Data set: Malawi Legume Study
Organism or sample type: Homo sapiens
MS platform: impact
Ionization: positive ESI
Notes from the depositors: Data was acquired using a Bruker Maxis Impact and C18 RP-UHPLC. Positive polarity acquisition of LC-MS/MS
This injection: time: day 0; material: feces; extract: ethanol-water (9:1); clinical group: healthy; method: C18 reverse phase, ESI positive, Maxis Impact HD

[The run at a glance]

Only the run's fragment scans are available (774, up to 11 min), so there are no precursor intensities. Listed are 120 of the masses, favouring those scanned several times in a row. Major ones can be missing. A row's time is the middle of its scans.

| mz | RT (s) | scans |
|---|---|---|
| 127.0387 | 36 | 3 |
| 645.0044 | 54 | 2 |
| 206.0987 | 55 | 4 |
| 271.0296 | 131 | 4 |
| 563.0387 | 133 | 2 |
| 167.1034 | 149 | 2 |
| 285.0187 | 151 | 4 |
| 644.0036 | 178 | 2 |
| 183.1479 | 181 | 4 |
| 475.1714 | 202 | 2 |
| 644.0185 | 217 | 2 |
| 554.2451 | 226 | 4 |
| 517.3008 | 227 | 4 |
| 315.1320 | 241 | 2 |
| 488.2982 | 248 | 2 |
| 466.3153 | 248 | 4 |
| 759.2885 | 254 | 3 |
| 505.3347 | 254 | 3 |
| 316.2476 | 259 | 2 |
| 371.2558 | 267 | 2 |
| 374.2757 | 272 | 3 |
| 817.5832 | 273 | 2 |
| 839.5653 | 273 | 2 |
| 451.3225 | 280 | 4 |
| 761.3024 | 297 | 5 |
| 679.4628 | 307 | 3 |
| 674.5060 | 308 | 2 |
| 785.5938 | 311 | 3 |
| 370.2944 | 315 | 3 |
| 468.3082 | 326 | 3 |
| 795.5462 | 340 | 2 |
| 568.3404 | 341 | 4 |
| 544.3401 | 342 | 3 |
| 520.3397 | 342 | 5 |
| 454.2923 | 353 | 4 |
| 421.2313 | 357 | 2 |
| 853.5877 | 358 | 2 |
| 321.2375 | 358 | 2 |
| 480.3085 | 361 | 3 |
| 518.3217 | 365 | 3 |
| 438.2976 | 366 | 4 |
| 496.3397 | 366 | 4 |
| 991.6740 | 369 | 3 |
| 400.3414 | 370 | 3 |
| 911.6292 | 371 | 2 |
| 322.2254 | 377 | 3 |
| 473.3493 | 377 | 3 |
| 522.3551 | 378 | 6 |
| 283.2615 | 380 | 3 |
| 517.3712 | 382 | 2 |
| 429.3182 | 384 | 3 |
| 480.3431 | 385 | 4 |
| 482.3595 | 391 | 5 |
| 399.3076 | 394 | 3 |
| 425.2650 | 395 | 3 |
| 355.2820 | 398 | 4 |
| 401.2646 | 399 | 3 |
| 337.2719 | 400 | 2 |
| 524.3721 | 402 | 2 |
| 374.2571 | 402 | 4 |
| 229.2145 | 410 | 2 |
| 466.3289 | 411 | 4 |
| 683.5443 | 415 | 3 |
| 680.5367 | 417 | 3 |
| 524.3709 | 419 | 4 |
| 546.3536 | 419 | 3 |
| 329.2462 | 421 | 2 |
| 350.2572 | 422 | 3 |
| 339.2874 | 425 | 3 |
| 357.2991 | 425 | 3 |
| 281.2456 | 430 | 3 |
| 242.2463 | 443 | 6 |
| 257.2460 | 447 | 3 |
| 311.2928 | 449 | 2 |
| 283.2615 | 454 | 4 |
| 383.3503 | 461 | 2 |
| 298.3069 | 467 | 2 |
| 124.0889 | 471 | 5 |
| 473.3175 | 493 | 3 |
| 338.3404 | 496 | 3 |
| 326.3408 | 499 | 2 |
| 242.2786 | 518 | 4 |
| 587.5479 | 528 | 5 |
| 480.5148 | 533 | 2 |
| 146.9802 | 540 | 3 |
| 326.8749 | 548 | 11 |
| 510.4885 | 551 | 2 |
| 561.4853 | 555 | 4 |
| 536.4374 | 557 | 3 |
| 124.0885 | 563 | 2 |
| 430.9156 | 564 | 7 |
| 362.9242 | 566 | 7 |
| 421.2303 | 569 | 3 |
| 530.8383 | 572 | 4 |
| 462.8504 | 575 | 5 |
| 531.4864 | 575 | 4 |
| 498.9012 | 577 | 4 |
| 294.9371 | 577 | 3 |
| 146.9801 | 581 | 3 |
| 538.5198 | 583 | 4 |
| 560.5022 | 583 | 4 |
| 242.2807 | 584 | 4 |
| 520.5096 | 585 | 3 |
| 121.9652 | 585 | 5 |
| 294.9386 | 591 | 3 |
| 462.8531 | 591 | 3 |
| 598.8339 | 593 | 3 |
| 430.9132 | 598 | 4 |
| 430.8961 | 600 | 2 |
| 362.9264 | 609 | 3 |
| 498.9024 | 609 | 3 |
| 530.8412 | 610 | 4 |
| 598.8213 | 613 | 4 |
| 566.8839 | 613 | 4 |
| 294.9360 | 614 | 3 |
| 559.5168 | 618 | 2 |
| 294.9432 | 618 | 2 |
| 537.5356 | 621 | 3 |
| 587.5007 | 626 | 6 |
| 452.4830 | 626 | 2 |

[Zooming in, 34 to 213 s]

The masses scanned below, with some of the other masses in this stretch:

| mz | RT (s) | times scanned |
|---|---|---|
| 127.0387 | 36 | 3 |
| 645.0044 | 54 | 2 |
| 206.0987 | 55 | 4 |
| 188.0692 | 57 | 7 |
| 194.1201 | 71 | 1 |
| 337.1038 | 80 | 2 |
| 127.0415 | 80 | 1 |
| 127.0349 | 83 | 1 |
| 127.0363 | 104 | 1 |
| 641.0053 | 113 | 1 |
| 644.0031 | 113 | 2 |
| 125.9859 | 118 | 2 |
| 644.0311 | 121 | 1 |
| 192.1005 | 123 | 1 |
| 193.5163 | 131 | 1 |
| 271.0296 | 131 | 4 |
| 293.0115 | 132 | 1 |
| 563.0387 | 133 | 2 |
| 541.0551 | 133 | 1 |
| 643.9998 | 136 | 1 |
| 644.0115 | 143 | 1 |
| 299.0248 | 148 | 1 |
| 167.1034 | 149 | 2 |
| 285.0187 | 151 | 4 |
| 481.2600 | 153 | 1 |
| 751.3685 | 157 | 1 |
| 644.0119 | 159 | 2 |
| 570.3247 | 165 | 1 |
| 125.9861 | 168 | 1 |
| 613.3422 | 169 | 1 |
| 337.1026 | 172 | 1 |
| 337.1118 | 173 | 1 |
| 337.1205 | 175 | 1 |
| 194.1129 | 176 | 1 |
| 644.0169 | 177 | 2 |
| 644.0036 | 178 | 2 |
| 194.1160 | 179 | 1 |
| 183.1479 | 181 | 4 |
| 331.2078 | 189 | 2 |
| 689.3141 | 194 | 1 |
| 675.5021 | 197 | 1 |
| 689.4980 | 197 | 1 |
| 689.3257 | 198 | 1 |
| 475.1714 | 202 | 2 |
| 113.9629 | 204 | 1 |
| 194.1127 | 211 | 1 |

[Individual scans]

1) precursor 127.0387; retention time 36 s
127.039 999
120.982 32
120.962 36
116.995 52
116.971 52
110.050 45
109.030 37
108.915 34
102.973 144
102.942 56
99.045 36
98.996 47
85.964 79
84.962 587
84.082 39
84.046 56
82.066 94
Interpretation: Best ion formula, uncertain: C6H7O3+. This scan alone may not settle the call.

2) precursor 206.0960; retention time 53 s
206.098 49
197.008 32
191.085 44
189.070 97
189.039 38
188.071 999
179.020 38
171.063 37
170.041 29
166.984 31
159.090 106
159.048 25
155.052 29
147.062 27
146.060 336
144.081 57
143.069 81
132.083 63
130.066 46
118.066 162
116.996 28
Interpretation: Best ion formula, uncertain: C15H12N+. Possibly formed in the source. Much of the strong signal is not assigned to this ion.

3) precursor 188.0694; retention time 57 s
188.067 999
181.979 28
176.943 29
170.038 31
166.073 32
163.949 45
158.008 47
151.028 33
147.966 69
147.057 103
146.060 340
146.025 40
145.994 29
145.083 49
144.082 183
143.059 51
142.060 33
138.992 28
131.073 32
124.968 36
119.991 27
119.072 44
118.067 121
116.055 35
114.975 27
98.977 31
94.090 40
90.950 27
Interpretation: No annotation.

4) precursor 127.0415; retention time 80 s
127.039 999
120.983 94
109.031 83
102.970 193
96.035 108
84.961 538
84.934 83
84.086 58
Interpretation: Reads as inorganic or metal-containing ion. Estimated probability 0.80.

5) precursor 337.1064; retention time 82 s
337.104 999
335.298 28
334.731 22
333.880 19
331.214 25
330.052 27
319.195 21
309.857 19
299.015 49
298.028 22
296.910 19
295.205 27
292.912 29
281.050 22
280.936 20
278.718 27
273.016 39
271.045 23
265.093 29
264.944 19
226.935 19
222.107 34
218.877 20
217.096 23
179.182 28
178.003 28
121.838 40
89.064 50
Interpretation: Best ion formula, uncertain: C18H18NaO5+. This ion alone may not settle the call.

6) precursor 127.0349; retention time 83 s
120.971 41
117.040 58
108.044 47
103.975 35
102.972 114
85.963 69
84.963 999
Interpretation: Reads as inorganic or metal-containing ion. Estimated probability 0.80.

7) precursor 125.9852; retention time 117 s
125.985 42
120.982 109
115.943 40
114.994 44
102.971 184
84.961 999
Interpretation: Likely calcium adduct ion: CaC3H4NO2+. Estimated probability 0.65.

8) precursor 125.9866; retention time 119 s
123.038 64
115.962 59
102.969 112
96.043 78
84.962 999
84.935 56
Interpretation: Likely calcium adduct ion: CaC3H4NO2+. Estimated probability 0.65.

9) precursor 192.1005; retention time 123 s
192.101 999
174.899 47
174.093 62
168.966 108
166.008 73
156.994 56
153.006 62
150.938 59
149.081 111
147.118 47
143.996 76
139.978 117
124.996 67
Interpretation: Best ion formula, uncertain: C11H14NO2+. This scan alone may not settle the call.

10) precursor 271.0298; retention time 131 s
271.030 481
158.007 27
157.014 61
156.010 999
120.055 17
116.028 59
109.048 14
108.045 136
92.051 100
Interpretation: [M+H]+ of sulfamethizole (C9H10N4O2S2); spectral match. Cc1nnc(NS(=O)(=O)c2ccc(N)cc2)s1. Class: Benzene and substituted derivatives.
Annotated peaks: m/z 92.051 C6H6N+; m/z 108.045 C6H6NO+; m/z 116.028 C3H6N3S+; m/z 271.030 precursor

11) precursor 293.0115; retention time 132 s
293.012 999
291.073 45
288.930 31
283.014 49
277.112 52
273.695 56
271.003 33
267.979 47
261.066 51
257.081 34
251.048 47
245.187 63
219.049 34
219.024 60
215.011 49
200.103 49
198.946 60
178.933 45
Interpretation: Elutes with scan 10, and the two masses fit one molecule, C9H10N4O2S2, as [M+H]+ there and [M+Na]+ here. So this ion is probably C9H10N4NaO2S2+.

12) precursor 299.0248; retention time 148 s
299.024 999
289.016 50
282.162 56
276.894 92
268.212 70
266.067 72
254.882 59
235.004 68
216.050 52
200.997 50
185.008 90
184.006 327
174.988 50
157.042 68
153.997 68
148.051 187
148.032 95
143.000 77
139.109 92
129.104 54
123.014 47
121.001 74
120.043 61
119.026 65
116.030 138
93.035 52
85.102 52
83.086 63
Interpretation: Best ion formula, uncertain: C10H11N4O3S2+. This scan alone may not settle the call.

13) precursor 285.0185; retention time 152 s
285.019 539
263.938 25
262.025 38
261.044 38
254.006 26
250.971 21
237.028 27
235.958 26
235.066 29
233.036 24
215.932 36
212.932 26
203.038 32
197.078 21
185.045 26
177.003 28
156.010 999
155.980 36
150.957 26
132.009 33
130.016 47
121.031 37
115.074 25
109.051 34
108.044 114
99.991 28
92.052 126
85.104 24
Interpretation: [M+H]+ of C10H9ClN4O2S, probably Sulfachloropyridazine, Nc1ccc(S(=O)(=O)Nc2ccc(Cl)nn2)cc1. Estimated probability 0.85. Class: Benzene and substituted derivatives.
Possible structures for C10H9ClN4O2S [M+H]+ (probability): 0.85 Sulfachloropyridazine, Nc1ccc(S(=O)(=O)Nc2ccc(Cl)nn2)cc1; 0.04 Sulfaclozine, Nc1ccc(S(=O)(=O)Nc2cncc(Cl)n2)cc1; 0.11 other
Annotated peaks: m/z 108.044 C6H6NO+; m/z 130.016 C4H5ClN3+; m/z 285.019 precursor

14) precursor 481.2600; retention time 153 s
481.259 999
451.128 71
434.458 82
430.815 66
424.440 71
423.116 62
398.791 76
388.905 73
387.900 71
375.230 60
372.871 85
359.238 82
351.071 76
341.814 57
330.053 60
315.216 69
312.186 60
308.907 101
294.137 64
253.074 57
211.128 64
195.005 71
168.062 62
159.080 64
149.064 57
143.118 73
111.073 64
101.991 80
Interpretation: Best ion formula, uncertain: C20H42NaO11+. This ion alone may not settle the call.

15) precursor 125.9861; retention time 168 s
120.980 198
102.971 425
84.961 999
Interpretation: Likely calcium adduct ion: CaC3H4NO2+. Estimated probability 0.65.

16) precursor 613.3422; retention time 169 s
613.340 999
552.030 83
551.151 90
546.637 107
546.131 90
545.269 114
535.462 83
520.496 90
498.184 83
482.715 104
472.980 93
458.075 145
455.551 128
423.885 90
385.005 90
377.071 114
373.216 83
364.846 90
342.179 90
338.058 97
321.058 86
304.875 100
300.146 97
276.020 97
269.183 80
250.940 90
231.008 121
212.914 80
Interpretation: Composition C26H54NaO14+; not identified further. This ion alone may not settle the call.

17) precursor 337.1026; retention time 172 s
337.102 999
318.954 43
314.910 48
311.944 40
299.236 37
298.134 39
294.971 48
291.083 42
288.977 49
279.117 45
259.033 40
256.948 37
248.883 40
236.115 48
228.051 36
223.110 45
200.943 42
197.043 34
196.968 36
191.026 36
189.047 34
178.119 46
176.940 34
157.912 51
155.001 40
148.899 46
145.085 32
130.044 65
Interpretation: Best ion formula, uncertain: C18H18NaO5+. This ion alone may not settle the call.

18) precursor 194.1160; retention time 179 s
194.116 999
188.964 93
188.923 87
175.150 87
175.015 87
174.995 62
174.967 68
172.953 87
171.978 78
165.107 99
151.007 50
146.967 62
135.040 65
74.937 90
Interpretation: Best ion formula, uncertain: C11H16NO2+. This scan alone may not settle the call.

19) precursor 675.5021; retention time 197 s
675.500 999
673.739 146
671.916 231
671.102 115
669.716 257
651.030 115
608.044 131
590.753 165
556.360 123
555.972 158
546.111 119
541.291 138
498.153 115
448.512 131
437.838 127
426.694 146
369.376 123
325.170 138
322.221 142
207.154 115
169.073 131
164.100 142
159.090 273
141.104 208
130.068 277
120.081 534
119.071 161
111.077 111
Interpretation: Small ions: 120.081 C8H10N+, 119.071 C5H11O3+.

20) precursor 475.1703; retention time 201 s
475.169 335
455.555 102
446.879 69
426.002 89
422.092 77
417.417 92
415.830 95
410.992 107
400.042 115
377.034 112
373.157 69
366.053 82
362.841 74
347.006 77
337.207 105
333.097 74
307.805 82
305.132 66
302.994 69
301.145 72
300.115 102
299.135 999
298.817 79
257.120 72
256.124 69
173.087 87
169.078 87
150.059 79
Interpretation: Unknown.

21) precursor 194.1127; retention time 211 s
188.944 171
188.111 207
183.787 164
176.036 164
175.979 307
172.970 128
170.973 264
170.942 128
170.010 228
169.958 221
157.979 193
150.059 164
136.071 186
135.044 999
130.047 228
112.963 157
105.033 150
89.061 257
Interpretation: Not annotated.

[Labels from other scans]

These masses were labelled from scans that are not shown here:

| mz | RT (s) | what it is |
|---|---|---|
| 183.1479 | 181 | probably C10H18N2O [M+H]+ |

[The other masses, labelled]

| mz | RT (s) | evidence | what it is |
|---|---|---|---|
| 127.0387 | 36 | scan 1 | tentatively C6H7O3+ |
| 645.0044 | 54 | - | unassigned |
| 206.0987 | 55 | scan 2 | tentatively C15H12N+ (the spectrum may be mixed) |
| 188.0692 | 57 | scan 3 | unassigned |
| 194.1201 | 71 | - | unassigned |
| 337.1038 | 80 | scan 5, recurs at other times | tentatively C18H18NaO5+ (perhaps background, or a peak's tail) |
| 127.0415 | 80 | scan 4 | probably an inorganic or metal-containing ion |
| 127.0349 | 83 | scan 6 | probably an inorganic or metal-containing ion |
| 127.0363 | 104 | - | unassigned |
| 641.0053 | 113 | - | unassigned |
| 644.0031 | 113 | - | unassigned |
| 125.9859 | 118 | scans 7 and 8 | probably a calcium adduct ion |
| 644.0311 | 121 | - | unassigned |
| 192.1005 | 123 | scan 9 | tentatively C11H14NO2+ |
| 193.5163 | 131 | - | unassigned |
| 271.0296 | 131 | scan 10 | putatively sulfamethizole, C9H10N4O2S2 [M+H]+, often an added standard |
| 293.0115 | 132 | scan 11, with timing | probably [M+Na]+ of the molecule that gives 271.0296 (putatively sulfamethizole), often an added standard |
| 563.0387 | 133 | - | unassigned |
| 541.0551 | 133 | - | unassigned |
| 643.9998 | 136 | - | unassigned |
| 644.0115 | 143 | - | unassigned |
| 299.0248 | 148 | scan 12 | tentatively C10H11N4O3S2+ |
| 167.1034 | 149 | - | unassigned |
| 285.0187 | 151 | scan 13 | likely Sulfachloropyridazine, C10H9ClN4O2S [M+H]+, often an added standard |
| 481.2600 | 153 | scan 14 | tentatively C20H42NaO11+ |
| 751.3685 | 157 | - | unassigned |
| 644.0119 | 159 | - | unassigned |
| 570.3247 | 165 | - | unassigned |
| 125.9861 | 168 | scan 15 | probably a calcium adduct ion |
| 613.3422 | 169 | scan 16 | probably C26H54NaO14+ |
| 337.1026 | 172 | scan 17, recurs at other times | tentatively C18H18NaO5+ (perhaps background, or a peak's tail) |
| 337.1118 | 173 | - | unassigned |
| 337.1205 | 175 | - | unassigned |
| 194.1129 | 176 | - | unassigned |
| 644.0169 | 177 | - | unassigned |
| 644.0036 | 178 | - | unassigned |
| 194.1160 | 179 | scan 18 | tentatively C11H16NO2+ |
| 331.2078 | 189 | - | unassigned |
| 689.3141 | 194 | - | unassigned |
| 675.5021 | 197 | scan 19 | unassigned |
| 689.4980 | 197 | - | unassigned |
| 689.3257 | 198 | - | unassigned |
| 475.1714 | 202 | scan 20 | unassigned |
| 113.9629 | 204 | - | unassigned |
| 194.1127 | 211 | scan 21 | unassigned |

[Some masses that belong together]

- At 131 s, 2 masses probably come from one molecule, putatively sulfamethizole (C9H10N4O2S2), often an added standard: 271.0296 [M+H]+ and 293.0115 [M+Na]+.